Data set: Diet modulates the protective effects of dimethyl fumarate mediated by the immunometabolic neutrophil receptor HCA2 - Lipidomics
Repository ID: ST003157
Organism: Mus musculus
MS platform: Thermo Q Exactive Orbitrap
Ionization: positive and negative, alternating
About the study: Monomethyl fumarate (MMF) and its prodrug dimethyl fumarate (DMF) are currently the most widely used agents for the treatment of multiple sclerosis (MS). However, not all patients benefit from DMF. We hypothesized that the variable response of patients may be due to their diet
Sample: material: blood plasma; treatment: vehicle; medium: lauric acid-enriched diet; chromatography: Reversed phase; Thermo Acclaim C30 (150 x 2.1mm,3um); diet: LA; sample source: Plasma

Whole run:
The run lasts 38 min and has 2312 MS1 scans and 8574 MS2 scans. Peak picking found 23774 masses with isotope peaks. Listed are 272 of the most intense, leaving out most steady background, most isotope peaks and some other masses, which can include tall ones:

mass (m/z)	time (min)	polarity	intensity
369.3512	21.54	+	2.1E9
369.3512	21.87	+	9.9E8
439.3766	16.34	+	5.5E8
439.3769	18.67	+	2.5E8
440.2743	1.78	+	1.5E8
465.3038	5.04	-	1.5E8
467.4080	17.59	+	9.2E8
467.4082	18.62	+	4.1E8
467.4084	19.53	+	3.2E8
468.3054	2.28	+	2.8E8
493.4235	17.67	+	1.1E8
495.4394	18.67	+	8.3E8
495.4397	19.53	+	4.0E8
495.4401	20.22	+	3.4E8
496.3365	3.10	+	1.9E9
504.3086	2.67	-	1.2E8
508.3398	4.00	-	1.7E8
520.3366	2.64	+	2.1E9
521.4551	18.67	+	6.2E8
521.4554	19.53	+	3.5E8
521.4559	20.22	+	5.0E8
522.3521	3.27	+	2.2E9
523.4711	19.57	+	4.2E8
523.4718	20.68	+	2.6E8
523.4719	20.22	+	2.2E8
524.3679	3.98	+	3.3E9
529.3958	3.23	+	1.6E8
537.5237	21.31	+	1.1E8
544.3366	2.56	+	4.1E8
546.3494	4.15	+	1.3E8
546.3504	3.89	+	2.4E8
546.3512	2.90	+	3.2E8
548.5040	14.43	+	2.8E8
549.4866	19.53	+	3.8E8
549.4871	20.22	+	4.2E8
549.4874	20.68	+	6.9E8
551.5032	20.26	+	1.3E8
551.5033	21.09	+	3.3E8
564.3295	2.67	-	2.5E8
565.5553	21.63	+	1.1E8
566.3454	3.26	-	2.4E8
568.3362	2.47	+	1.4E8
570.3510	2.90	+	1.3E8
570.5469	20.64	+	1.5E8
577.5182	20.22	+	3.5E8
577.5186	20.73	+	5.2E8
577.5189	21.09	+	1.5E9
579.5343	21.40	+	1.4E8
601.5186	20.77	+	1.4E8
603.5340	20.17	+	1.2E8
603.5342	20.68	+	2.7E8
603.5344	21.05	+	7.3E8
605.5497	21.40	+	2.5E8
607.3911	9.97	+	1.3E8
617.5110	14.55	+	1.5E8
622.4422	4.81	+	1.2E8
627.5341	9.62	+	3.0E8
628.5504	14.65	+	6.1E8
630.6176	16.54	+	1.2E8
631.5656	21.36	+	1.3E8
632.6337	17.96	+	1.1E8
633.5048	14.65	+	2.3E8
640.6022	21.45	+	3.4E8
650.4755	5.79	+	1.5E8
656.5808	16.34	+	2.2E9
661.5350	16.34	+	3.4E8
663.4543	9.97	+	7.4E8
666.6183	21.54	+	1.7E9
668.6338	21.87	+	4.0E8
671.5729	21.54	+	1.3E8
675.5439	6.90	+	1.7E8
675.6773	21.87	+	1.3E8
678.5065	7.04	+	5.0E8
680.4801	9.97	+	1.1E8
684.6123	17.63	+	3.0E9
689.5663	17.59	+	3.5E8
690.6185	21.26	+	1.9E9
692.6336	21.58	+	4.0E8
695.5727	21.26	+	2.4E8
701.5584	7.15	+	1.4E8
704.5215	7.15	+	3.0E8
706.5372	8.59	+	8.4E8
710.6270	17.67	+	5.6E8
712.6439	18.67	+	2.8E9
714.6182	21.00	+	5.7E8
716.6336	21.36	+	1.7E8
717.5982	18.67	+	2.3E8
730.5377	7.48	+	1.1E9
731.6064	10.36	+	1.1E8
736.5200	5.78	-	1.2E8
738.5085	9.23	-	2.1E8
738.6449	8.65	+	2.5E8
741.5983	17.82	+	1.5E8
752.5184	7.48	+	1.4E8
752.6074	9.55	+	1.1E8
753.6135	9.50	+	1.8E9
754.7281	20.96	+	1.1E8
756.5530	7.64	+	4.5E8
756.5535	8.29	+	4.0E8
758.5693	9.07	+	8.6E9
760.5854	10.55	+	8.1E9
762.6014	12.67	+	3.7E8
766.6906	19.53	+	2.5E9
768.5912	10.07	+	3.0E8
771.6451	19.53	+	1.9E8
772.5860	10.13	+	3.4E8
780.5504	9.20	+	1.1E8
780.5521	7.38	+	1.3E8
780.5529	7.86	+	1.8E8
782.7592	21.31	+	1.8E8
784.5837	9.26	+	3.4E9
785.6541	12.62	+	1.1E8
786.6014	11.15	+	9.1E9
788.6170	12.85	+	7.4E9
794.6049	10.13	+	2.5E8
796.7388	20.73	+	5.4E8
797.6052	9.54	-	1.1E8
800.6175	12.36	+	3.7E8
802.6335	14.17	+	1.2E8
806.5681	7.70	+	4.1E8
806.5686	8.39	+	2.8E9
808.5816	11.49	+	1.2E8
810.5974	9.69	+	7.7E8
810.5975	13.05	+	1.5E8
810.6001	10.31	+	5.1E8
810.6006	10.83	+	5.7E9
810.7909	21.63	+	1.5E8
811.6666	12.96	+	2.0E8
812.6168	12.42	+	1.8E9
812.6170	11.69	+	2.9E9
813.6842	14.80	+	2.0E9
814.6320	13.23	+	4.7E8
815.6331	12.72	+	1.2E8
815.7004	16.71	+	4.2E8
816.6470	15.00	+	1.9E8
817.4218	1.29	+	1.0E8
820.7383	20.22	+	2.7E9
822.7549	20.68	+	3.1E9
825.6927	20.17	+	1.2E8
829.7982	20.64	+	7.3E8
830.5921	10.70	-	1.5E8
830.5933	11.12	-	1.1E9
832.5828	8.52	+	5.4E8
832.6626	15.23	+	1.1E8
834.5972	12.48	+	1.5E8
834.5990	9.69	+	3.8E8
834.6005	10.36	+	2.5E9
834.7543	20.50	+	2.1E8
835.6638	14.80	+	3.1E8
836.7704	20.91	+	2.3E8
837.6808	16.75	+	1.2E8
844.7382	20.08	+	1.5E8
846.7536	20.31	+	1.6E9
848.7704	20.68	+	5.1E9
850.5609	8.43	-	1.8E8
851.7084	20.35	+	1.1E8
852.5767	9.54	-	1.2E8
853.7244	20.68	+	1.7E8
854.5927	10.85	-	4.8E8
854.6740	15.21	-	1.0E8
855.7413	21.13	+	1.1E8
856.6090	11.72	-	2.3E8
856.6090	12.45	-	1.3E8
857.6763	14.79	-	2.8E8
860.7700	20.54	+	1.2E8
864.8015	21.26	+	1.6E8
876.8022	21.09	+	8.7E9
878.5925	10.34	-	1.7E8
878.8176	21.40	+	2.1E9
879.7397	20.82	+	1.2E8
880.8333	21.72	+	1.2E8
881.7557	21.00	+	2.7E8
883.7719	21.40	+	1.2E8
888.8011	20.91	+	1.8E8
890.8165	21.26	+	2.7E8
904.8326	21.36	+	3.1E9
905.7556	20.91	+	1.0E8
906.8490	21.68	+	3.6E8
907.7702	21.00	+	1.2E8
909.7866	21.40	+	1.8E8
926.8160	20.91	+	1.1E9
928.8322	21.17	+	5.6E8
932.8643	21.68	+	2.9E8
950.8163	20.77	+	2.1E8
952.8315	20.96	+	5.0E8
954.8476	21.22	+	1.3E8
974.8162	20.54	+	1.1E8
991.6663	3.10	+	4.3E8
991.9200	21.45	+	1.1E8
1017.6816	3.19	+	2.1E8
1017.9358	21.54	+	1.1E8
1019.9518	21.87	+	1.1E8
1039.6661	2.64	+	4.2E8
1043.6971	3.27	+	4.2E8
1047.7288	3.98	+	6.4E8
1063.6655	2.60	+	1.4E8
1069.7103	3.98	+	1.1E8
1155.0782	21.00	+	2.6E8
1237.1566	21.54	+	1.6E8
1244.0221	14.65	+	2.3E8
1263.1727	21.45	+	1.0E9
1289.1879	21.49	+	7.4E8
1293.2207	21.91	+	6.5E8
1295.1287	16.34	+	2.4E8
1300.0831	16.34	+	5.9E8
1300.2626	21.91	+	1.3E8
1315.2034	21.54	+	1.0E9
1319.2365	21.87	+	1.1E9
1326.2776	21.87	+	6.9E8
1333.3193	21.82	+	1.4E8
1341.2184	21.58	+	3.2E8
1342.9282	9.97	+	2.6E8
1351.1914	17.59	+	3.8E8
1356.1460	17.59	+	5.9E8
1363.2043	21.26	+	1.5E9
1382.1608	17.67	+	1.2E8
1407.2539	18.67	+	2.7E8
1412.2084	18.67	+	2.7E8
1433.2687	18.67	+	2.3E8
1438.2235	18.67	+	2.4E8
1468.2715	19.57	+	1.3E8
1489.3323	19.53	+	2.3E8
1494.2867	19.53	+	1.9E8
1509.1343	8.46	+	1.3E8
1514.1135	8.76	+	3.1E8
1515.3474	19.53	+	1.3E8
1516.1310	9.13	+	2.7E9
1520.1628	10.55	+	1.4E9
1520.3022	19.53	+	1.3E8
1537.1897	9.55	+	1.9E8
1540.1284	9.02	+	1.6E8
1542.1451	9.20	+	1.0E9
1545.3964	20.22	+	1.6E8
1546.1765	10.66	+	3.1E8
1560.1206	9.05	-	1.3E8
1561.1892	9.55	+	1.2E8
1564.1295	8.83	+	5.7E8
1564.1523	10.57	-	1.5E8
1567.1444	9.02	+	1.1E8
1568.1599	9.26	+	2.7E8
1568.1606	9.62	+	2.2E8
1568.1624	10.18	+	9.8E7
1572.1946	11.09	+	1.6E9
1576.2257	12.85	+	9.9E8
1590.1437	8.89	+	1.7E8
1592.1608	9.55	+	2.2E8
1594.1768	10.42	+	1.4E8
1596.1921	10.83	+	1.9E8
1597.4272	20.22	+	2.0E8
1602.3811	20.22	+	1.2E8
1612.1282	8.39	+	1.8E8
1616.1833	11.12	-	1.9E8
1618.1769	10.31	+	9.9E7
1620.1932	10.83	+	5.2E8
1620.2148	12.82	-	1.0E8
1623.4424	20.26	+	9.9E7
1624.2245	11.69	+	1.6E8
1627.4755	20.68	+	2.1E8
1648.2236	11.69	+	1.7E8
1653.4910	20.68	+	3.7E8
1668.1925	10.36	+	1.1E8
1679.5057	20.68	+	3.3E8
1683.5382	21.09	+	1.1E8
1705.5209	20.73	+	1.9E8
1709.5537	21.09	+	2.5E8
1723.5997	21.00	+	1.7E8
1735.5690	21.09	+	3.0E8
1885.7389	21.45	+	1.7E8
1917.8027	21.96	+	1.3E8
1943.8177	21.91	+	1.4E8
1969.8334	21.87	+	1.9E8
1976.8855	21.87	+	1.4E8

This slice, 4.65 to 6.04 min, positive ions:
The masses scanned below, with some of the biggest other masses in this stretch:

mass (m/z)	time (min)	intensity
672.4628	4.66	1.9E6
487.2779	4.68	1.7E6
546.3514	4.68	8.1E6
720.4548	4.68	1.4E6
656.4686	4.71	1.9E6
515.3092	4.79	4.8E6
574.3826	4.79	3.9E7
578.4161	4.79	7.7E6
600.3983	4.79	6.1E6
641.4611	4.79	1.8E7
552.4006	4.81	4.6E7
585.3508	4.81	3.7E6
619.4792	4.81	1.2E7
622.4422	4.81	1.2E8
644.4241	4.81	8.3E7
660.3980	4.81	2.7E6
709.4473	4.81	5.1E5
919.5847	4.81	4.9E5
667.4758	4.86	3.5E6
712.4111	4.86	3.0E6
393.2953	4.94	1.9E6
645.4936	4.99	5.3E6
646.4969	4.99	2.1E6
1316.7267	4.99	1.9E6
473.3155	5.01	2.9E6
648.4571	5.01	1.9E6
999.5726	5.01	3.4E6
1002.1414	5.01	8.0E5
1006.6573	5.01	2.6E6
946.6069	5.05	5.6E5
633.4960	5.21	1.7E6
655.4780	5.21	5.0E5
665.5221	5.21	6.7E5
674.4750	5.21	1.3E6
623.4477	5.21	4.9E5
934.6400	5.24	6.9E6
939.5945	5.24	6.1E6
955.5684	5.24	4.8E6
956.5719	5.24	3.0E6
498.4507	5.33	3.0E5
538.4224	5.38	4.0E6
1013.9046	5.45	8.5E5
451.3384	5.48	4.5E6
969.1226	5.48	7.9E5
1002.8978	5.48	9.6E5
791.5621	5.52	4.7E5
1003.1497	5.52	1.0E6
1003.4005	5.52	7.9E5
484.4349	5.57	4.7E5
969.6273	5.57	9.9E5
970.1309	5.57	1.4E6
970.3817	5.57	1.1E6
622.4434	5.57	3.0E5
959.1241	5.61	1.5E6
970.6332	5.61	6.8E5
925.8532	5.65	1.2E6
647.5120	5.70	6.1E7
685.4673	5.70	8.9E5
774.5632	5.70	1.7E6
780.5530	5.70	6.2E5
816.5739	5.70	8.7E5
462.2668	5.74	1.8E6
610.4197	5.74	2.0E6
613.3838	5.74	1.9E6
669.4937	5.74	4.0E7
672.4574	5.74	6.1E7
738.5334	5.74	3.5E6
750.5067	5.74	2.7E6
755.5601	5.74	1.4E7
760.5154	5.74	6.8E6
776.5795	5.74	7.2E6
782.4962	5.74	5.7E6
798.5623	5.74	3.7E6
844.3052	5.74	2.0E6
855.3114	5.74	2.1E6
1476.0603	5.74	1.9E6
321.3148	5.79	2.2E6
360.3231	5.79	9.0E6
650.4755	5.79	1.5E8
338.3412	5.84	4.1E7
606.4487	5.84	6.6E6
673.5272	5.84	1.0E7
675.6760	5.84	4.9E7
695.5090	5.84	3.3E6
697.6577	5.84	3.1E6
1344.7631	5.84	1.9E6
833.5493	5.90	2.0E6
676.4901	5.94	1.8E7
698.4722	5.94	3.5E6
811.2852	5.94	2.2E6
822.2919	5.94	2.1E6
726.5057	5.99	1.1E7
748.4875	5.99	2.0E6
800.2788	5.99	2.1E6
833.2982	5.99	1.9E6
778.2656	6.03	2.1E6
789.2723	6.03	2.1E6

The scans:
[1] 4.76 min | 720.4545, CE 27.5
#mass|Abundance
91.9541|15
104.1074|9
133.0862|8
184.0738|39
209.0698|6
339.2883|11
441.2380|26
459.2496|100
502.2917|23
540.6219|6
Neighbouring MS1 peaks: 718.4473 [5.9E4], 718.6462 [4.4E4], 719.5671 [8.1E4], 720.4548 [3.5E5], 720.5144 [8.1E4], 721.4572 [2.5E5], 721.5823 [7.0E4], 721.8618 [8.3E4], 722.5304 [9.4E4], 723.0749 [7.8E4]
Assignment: Fragments with one fitting formula: 104.1074 C5H14NO+. Formula: undetermined. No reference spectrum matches.

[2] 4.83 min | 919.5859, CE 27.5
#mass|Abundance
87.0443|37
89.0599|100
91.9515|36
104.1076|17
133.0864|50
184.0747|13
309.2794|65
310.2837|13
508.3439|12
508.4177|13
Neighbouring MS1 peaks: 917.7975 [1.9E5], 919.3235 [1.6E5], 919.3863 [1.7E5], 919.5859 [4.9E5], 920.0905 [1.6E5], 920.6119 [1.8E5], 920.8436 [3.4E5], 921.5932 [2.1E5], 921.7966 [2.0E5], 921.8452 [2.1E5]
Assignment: Fragments with one fitting formula: 104.1076 C5H14NO+, 89.0599 C4H9O2+, 87.0443 C4H7O2+. Formula: undetermined. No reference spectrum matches.

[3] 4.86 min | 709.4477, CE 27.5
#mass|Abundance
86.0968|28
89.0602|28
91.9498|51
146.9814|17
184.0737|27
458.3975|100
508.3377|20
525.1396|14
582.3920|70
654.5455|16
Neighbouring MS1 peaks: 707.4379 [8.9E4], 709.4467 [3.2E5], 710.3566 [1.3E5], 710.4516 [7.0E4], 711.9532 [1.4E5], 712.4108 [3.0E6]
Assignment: Fragments with one fitting formula: 89.0602 C4H9O2+, 86.0968 C5H12N+. Formula: undetermined. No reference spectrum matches.

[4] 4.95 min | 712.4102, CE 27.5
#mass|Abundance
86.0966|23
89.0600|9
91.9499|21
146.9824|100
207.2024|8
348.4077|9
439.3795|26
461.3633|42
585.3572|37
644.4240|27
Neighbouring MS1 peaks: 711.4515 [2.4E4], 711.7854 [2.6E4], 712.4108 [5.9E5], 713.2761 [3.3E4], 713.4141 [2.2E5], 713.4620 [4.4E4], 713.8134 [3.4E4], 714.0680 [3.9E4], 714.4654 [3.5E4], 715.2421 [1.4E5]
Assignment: Fragments with one fitting formula: 89.0600 C4H9O2+, 86.0966 C5H12N+. Formula: undetermined. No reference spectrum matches.

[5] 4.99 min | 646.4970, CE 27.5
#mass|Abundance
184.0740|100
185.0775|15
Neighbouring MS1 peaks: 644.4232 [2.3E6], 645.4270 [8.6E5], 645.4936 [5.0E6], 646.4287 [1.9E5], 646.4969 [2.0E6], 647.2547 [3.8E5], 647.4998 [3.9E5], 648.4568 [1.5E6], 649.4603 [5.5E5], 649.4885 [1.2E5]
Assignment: A weak lead: SM 30:2;O2, C35H69N2O6P, [M+H]+. The selected precursor is its M+1 isotope peak. Estimated probability 0.68.

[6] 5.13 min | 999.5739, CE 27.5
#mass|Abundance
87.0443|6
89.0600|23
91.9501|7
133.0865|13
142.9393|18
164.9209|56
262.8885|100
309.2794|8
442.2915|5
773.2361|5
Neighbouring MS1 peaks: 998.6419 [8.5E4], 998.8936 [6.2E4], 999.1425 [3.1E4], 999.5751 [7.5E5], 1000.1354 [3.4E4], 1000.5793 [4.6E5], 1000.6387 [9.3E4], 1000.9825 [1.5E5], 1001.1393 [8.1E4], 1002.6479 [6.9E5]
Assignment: Fragments with one fitting formula: 89.0600 C4H9O2+, 87.0443 C4H7O2+. Formula: undetermined. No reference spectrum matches.

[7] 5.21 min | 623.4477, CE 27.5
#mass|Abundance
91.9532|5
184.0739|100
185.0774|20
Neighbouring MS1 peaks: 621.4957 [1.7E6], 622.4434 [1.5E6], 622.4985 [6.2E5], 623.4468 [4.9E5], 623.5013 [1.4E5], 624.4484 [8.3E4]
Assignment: The ion is C32H65NO8P+. Estimated probability 0.98. Likely class: Glycerophospholipids. The selected precursor is its M+1 isotope peak.

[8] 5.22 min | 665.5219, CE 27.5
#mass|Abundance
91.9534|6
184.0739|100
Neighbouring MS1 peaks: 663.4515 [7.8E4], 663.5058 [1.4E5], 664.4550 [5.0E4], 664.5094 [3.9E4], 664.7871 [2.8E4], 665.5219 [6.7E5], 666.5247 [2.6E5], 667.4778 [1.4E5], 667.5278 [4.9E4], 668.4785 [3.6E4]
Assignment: Likely the lipid SM 30:0;O3 (C35H73N2O7P, [M+H]+). Estimated probability 0.71.
Assigned peaks: 184.0739 C5H15NO4P+

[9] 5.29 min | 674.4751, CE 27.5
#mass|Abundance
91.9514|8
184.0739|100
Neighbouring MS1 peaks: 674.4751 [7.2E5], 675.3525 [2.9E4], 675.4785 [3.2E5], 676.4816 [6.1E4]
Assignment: Fragments are those of a phosphatidylcholine. Mass fits PC 28:2, C36H68NO8P, as [M+H]+.
Assigned peaks: 184.0739 C5H15NO4P+

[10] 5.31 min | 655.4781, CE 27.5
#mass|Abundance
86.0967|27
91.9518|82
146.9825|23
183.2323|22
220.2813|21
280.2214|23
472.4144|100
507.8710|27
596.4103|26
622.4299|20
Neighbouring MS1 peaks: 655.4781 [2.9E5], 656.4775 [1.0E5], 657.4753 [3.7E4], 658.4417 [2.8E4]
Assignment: Lipid SM 29:1;O2 (C34H69N2O6P, [M+Na]+); chains and positions are not fixed. Estimated probability 0.94.
Assigned peaks: 596.4103 C31H60NNaO6P+ loss of C3H9N; 146.9825 C2H5NaO4P+; 86.0967 C5H12N+

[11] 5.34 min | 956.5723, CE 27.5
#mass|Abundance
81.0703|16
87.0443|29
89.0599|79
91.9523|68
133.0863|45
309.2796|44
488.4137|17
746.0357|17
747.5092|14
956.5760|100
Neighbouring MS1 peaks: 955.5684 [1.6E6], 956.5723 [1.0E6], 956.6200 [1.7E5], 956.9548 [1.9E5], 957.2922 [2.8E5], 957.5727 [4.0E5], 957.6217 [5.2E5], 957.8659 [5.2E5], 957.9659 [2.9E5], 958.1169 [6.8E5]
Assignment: Fragments with one fitting formula: 89.0599 C4H9O2+, 87.0443 C4H7O2+, 81.0703 C6H9+. Formula: undetermined. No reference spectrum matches.

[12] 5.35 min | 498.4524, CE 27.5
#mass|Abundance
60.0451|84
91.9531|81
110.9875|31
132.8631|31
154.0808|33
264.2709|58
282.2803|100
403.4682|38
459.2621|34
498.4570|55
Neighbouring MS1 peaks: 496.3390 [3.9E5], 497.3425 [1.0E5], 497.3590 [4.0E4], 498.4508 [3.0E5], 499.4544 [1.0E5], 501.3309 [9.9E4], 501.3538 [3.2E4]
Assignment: Tentative composition C30H60NO4+.

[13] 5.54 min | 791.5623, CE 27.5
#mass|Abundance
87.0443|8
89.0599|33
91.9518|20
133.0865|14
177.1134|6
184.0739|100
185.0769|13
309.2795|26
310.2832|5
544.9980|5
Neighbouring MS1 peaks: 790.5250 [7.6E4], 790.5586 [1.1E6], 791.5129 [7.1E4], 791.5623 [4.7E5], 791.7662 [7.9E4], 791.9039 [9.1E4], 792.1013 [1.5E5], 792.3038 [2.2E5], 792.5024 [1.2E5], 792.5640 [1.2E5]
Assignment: Tentative composition C42H81NO10P+. Estimated probability 0.79. Likely class: Glycerophospholipids. The selected precursor is its M+1 isotope peak. The spectrum may be mixed.

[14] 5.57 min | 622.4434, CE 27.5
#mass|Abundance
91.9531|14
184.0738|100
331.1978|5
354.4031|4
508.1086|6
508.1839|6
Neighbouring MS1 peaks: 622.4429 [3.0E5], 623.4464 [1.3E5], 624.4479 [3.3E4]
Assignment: Level 3: PC 24:0 | C32H64NO8P | [M+H]+.
Assigned peaks: 184.0738 C5H15NO4P+

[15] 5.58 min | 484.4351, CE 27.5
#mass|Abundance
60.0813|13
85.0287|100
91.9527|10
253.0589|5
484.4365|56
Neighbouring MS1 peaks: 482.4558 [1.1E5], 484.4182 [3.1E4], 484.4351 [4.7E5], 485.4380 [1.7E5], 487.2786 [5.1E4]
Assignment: The ion is C29H58NO4+. Estimated probability 0.97. Likely class: Fatty Acyls.
Assigned peaks: 484.4365 C29H58NO4+ precursor; 85.0287 C4H5O2+; 60.0813 C3H10N+

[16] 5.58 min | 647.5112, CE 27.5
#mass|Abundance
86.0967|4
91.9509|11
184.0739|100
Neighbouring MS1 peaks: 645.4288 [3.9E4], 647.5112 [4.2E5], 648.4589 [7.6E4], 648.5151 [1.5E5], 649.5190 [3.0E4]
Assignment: Lipid: SM 30:1;O2 (C35H71N2O6P, [M+H]+).
Assigned peaks: 184.0739 C5H15NO4P+; 86.0967 C5H12N+

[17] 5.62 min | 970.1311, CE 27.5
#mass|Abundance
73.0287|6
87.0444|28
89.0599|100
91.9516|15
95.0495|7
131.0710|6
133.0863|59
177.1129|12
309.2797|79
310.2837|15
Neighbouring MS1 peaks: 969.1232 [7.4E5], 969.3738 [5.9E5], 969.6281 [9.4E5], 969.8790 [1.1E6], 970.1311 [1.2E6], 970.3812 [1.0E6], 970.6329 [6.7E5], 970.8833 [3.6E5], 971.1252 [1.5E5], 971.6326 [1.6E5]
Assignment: Fragments with one fitting formula: 89.0599 C4H9O2+, 87.0444 C4H7O2+, 73.0287 C3H5O2+. Formula: undetermined. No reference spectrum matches. The spectrum may be mixed.

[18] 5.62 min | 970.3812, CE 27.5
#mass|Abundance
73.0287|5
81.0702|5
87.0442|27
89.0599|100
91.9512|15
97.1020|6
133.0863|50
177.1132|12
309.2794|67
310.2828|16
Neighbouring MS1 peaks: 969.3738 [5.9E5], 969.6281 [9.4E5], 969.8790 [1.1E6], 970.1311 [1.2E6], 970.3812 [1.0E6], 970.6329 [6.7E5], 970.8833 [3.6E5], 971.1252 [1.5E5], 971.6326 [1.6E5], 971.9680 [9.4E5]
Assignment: Fragments with one fitting formula: 97.1020 C7H13+, 89.0599 C4H9O2+, 87.0442 C4H7O2+. Formula: undetermined. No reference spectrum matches. The spectrum may be mixed.

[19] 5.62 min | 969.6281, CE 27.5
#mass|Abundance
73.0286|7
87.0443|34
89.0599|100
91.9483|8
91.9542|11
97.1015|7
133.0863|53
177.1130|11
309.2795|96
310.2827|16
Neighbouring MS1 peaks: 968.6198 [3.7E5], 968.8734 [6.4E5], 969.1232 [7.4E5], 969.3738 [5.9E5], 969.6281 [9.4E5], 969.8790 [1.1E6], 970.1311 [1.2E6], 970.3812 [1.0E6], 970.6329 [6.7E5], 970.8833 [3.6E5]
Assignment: Fragments with one fitting formula: 97.1015 C7H13+, 89.0599 C4H9O2+, 87.0443 C4H7O2+, 73.0286 C3H5O2+. Formula: undetermined. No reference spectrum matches. The spectrum may be mixed.

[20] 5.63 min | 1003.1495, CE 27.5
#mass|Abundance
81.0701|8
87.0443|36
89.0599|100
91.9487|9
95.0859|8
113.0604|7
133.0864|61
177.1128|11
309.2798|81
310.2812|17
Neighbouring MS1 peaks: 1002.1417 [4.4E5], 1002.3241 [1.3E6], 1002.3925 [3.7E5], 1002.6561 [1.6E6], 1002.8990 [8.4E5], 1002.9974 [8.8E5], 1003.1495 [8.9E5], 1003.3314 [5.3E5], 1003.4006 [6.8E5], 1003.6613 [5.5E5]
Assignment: Fragments with one fitting formula: 95.0859 C7H11+, 89.0599 C4H9O2+, 87.0443 C4H7O2+, 81.0701 C6H9+. Formula: undetermined. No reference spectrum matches. The spectrum may be mixed.

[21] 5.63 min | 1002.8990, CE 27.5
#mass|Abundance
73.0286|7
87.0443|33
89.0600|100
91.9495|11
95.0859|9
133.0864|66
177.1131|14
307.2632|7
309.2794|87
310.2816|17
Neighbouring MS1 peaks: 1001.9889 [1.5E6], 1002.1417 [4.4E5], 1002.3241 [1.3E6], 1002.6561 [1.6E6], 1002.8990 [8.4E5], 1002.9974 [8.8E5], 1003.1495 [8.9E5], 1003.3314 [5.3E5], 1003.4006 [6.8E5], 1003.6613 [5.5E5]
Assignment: Fragments with one fitting formula: 95.0859 C7H11+, 89.0600 C4H9O2+, 87.0443 C4H7O2+, 73.0286 C3H5O2+. Formula: undetermined. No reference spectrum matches. The spectrum may be mixed.

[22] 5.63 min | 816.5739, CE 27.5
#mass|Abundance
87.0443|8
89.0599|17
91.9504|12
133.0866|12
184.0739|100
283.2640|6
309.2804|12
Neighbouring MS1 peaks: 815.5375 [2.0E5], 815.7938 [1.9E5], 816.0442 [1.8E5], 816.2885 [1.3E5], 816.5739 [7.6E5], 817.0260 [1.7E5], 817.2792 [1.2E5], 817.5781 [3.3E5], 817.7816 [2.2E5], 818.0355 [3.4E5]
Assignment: Fragments with one fitting formula: 89.0599 C4H9O2+, 87.0443 C4H7O2+. Formula: undetermined. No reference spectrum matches.

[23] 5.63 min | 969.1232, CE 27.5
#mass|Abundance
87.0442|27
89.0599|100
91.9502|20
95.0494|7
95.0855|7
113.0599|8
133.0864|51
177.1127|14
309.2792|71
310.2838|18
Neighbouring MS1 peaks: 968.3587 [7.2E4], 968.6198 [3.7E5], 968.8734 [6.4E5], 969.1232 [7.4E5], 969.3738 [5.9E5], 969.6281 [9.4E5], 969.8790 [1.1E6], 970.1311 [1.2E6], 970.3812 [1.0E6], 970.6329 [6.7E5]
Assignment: Fragments with one fitting formula: 89.0599 C4H9O2+, 87.0442 C4H7O2+. Formula: undetermined. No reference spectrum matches. The spectrum may be mixed.

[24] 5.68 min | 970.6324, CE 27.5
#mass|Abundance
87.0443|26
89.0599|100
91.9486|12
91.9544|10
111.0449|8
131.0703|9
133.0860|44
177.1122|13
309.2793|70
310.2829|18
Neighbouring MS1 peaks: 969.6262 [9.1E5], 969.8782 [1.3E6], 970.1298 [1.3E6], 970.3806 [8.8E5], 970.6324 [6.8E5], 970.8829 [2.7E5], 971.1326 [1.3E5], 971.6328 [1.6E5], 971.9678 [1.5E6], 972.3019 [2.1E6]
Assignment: Fragments with one fitting formula: 89.0599 C4H9O2+, 87.0443 C4H7O2+. Formula: undetermined. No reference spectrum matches. The spectrum may be mixed.

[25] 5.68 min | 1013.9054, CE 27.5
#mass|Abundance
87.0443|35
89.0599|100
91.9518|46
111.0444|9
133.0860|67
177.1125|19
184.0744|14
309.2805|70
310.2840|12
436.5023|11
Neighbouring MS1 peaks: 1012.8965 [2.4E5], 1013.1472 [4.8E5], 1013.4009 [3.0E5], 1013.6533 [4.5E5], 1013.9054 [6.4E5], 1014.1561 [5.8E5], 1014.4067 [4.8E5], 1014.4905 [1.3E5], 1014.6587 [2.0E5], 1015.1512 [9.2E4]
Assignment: Fragments with one fitting formula: 89.0599 C4H9O2+, 87.0443 C4H7O2+. Formula: undetermined. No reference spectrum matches. The spectrum may be mixed.

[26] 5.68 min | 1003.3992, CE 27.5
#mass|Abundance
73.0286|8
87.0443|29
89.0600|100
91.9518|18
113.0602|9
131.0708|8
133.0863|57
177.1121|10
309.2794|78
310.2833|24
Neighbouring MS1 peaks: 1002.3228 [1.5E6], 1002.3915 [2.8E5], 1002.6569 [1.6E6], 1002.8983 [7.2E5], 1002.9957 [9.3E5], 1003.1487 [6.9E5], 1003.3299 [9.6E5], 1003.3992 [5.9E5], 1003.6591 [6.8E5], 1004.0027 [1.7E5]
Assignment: Fragments with one fitting formula: 89.0600 C4H9O2+, 87.0443 C4H7O2+, 73.0286 C3H5O2+. Formula: undetermined. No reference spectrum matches. The spectrum may be mixed.

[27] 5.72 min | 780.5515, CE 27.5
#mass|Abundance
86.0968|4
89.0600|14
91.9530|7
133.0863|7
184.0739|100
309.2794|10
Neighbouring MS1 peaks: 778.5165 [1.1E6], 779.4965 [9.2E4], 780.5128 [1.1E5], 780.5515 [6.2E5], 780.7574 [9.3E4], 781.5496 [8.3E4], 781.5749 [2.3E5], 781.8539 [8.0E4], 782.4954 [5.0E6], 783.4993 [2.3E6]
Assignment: Tentative composition C42H80NNaO8P+. Estimated probability 0.53. Likely class: Glycerophospholipids.
Assigned peaks: 86.0968 C5H12N+

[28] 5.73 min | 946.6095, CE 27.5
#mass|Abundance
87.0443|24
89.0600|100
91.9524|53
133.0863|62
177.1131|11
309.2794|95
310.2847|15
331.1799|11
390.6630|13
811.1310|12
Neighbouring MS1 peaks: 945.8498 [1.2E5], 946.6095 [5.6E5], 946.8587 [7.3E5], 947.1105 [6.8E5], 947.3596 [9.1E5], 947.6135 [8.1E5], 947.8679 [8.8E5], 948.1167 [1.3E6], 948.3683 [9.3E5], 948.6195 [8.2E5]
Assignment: Fragments with one fitting formula: 89.0600 C4H9O2+, 87.0443 C4H7O2+. Formula: undetermined. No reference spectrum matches. The spectrum may be mixed.

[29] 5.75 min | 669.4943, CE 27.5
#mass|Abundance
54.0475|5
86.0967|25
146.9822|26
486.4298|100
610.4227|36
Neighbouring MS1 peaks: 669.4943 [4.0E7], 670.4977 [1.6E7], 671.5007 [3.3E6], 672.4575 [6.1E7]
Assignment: Elutes with scan 16, and the two masses fit one molecule, C35H71N2O6P, as [M+H]+ there and [M+Na]+ here. A weak lead: SM 30:1;O2, C35H71N2O6P, [M+Na]+. Estimated probability 0.53.
Assigned peaks: 610.4227 C32H62NNaO6P+ loss of C3H9N; 146.9822 C2H5NaO4P+; 86.0967 C5H12N+

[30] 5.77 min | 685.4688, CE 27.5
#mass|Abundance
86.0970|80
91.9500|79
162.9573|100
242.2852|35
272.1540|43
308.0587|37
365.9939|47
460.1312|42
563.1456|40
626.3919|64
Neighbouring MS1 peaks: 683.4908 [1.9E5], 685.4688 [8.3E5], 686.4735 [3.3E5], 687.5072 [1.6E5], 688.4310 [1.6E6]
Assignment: Comes out with scan 16, and the two masses fit one molecule, C35H71N2O6P, as [M+H]+ there and [M+K]+ here. A weak lead: SM 30:1;O2, C35H71N2O6P, [M+K]+. Another ion of the same compound would help confirm this. Estimated probability 0.60.
Assigned peaks: 626.3919 C32H62KNO6P+ loss of C3H9N; 242.2852 C16H36N+; 162.9573 C2H5KO4P+; 86.0970 C5H12N+

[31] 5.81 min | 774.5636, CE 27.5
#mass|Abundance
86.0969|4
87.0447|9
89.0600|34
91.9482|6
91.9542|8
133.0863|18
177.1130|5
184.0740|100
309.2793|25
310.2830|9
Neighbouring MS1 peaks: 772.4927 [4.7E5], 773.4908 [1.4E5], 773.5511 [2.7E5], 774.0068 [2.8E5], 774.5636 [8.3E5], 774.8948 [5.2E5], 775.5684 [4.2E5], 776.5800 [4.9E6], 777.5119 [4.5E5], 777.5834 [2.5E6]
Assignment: Tentative composition C42H81NO9P+. Estimated probability 0.71. Likely class: Glycerophospholipids.
Assigned peaks: 309.2793 C20H37O2+; 184.0740 C5H15NO4P+; 87.0447 C4H7O2+; 86.0969 C5H12N+

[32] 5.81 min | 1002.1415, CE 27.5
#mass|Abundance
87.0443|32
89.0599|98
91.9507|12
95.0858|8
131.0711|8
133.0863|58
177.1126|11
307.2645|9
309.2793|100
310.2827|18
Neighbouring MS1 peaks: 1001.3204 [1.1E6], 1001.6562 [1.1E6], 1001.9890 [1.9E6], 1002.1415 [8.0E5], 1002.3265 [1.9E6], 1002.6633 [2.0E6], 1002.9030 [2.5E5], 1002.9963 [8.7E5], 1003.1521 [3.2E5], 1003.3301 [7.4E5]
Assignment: Fragments with one fitting formula: 95.0858 C7H11+, 89.0599 C4H9O2+, 87.0443 C4H7O2+. Formula: undetermined. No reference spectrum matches. The spectrum may be mixed.

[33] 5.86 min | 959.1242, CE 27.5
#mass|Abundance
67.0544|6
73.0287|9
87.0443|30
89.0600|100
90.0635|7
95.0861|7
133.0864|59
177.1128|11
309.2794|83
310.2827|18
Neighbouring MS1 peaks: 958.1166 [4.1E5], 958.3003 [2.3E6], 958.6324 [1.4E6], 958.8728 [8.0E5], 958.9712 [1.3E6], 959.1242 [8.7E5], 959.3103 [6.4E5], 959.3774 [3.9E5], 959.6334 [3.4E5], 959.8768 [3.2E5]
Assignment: Fragments with one fitting formula: 95.0861 C7H11+, 89.0600 C4H9O2+, 87.0443 C4H7O2+, 73.0287 C3H5O2+, 67.0544 C5H7+. Formula: undetermined. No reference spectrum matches. The spectrum may be mixed.

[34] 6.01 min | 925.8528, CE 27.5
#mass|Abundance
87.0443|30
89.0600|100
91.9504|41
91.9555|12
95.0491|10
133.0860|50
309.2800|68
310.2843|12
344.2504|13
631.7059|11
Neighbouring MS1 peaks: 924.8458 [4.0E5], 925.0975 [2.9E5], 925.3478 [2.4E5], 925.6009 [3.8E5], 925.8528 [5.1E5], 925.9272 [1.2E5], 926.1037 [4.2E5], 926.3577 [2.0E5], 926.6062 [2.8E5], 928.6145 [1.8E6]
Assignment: Fragments with one fitting formula: 89.0600 C4H9O2+, 87.0443 C4H7O2+. Formula: undetermined. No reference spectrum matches. The spectrum may be mixed.

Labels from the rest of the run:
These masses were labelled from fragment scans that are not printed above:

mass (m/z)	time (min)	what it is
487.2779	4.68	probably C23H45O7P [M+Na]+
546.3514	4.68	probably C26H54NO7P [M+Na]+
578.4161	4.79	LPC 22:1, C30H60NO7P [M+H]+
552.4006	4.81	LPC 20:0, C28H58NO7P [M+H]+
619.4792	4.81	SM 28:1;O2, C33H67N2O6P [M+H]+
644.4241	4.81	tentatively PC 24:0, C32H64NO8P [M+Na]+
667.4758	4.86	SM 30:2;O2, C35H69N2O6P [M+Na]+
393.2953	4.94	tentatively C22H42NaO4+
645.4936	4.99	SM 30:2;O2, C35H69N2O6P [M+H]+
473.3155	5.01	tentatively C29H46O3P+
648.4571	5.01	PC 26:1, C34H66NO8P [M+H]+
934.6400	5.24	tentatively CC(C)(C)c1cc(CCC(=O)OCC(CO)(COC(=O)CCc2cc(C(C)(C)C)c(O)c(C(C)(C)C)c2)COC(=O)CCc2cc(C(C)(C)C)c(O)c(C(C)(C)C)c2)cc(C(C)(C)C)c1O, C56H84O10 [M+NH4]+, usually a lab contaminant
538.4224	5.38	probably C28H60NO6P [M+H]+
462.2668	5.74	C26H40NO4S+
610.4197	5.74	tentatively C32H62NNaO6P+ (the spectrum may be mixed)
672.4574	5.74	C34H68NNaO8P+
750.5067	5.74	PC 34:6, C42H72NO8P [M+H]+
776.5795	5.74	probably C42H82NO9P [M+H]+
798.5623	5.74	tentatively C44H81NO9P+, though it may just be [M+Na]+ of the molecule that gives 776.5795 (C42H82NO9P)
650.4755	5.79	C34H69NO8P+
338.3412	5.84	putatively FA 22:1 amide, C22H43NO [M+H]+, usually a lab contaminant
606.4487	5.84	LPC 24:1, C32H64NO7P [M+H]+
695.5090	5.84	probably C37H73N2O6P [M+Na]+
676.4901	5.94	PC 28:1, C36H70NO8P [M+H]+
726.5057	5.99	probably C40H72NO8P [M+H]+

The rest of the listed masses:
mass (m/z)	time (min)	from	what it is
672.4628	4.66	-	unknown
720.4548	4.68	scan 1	unknown
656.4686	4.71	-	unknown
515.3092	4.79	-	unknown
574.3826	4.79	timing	probably [M+Na]+ of the molecule that gives 552.4006 (LPC 20:0)
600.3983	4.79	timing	probably [M+Na]+ of the molecule that gives 578.4161 (LPC 22:1)
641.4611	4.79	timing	probably [M+Na]+ of the molecule that gives 619.4792 (SM 28:1;O2)
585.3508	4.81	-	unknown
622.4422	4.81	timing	probably [M+H]+ of the molecule that gives 644.4241 (tentatively PC 24:0)
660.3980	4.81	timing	probably [M+K]+ of the molecule that gives 644.4241 (tentatively PC 24:0)
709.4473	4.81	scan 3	unknown
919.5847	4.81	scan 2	unknown
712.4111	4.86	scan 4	unknown
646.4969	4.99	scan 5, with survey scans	probably an isotope peak of 645.4936
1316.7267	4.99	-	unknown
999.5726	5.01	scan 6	unknown
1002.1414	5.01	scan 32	unknown
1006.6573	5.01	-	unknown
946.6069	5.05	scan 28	unknown
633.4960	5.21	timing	probably [M+H]+ of the molecule that gives 655.4780 (SM 29:1;O2)
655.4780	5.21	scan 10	SM 29:1;O2, C34H69N2O6P [M+Na]+
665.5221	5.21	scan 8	likely SM 30:0;O3, C35H73N2O7P [M+H]+
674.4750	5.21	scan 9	PC 28:2, C36H68NO8P [M+H]+
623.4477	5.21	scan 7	perhaps an isotope peak of C32H65NO8P+
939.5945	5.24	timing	probably [M+Na]+ of the molecule that gives 934.6400 (C56H84O10), usually a lab contaminant
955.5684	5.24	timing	probably [M+K]+ of the molecule that gives 934.6400 (C56H84O10), usually a lab contaminant
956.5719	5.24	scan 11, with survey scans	probably an isotope peak of 955.5684
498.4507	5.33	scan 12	tentatively C30H60NO4+
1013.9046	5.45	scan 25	unknown
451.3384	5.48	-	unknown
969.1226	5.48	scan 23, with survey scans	probably an isotope peak of 968.6198
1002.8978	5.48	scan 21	unknown
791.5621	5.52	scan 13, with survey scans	probably an isotope peak of 790.5590
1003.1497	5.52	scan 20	unknown
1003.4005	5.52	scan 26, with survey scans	probably an isotope peak of 1002.8978
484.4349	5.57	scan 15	C29H58NO4+
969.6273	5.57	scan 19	unknown
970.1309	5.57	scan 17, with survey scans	probably an isotope peak of 969.6273
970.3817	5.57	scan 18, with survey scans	probably an isotope peak of 969.8792
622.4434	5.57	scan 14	PC 24:0, C32H64NO8P [M+H]+
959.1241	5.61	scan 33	unknown
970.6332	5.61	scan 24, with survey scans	probably an isotope peak of 969.6273
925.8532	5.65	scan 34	unknown
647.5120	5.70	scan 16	SM 30:1;O2, C35H71N2O6P [M+H]+
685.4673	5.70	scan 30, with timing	probably [M+K]+ of the molecule that gives 647.5120 (SM 30:1;O2)
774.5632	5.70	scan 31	tentatively C42H81NO9P+
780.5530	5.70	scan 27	tentatively C42H80NNaO8P+
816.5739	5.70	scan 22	unknown
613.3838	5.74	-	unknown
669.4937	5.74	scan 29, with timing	probably [M+Na]+ of the molecule that gives 647.5120 (SM 30:1;O2)
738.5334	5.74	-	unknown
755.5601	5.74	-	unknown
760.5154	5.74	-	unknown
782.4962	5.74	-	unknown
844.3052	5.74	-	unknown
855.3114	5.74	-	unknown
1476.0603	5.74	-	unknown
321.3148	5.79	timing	probably [M+H-NH3]+ of the molecule that gives 338.3412 (putatively FA 22:1 amide), usually a lab contaminant
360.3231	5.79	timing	probably [M+Na]+ of the molecule that gives 338.3412 (putatively FA 22:1 amide), usually a lab contaminant
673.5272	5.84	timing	probably [M+H]+ of the molecule that gives 695.5090 (C37H73N2O6P)
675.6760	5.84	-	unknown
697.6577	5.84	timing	probably [2M+Na]+ of the molecule that gives 338.3412 (putatively FA 22:1 amide), usually a lab contaminant
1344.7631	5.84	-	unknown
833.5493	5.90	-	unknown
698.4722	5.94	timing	probably [M+Na]+ of the molecule that gives 676.4901 (PC 28:1)
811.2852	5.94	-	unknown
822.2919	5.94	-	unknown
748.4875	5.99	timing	probably [M+Na]+ of the molecule that gives 726.5057 (C40H72NO8P)
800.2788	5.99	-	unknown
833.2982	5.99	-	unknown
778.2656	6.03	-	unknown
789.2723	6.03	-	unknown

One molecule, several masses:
- At 4.79 min, 2 masses probably come from one molecule, LPC 22:1 (C30H60NO7P): 578.4161 [M+H]+ and 600.3983 [M+Na]+.
- At 4.81 min, 2 masses probably come from one molecule, LPC 20:0 (C28H58NO7P): 552.4006 [M+H]+ and 574.3826 [M+Na]+.
- At 4.81 min, 2 masses probably come from one molecule, SM 28:1;O2 (C33H67N2O6P): 619.4792 [M+H]+ and 641.4611 [M+Na]+.
- At 4.81 min, 3 masses probably come from one molecule, tentatively PC 24:0 (C32H64NO8P): 644.4241 [M+Na]+, 622.4422 [M+H]+ and 660.3980 [M+K]+.
- At 5.21 min, 2 masses probably come from one molecule, SM 29:1;O2 (C34H69N2O6P): 655.4780 [M+Na]+ and 633.4960 [M+H]+.
- At 5.24 min, 3 masses probably come from one molecule, tentatively CC(C)(C)c1cc(CCC(=O)OCC(CO)(COC(=O)CCc2cc(C(C)(C)C)c(O)c(C(C)(C)C)c2)COC(=O)CCc2cc(C(C)(C)C)c(O)c(C(C)(C)C)c2)cc(C(C)(C)C)c1O (C56H84O10), usually a lab contaminant: 934.6400 [M+NH4]+, 939.5945 [M+Na]+ and 955.5684 [M+K]+.
- At 5.70 min, 3 masses probably come from one molecule, SM 30:1;O2 (C35H71N2O6P): 647.5120 [M+H]+, 669.4937 [M+Na]+ and 685.4673 [M+K]+.
- At 5.84 min, 4 masses probably come from one molecule, putatively FA 22:1 amide (C22H43NO), usually a lab contaminant: 338.3412 [M+H]+, 360.3231 [M+Na]+, 697.6577 [2M+Na]+ and 321.3148 [M+H-NH3]+.
- At 5.84 min, 2 masses probably come from one molecule, C37H73N2O6P: 695.5090 [M+Na]+ and 673.5272 [M+H]+.
- At 5.94 min, 2 masses probably come from one molecule, PC 28:1 (C36H70NO8P): 676.4901 [M+H]+ and 698.4722 [M+Na]+.
- At 5.99 min, 2 masses probably come from one molecule, C40H72NO8P: 726.5057 [M+H]+ and 748.4875 [M+Na]+.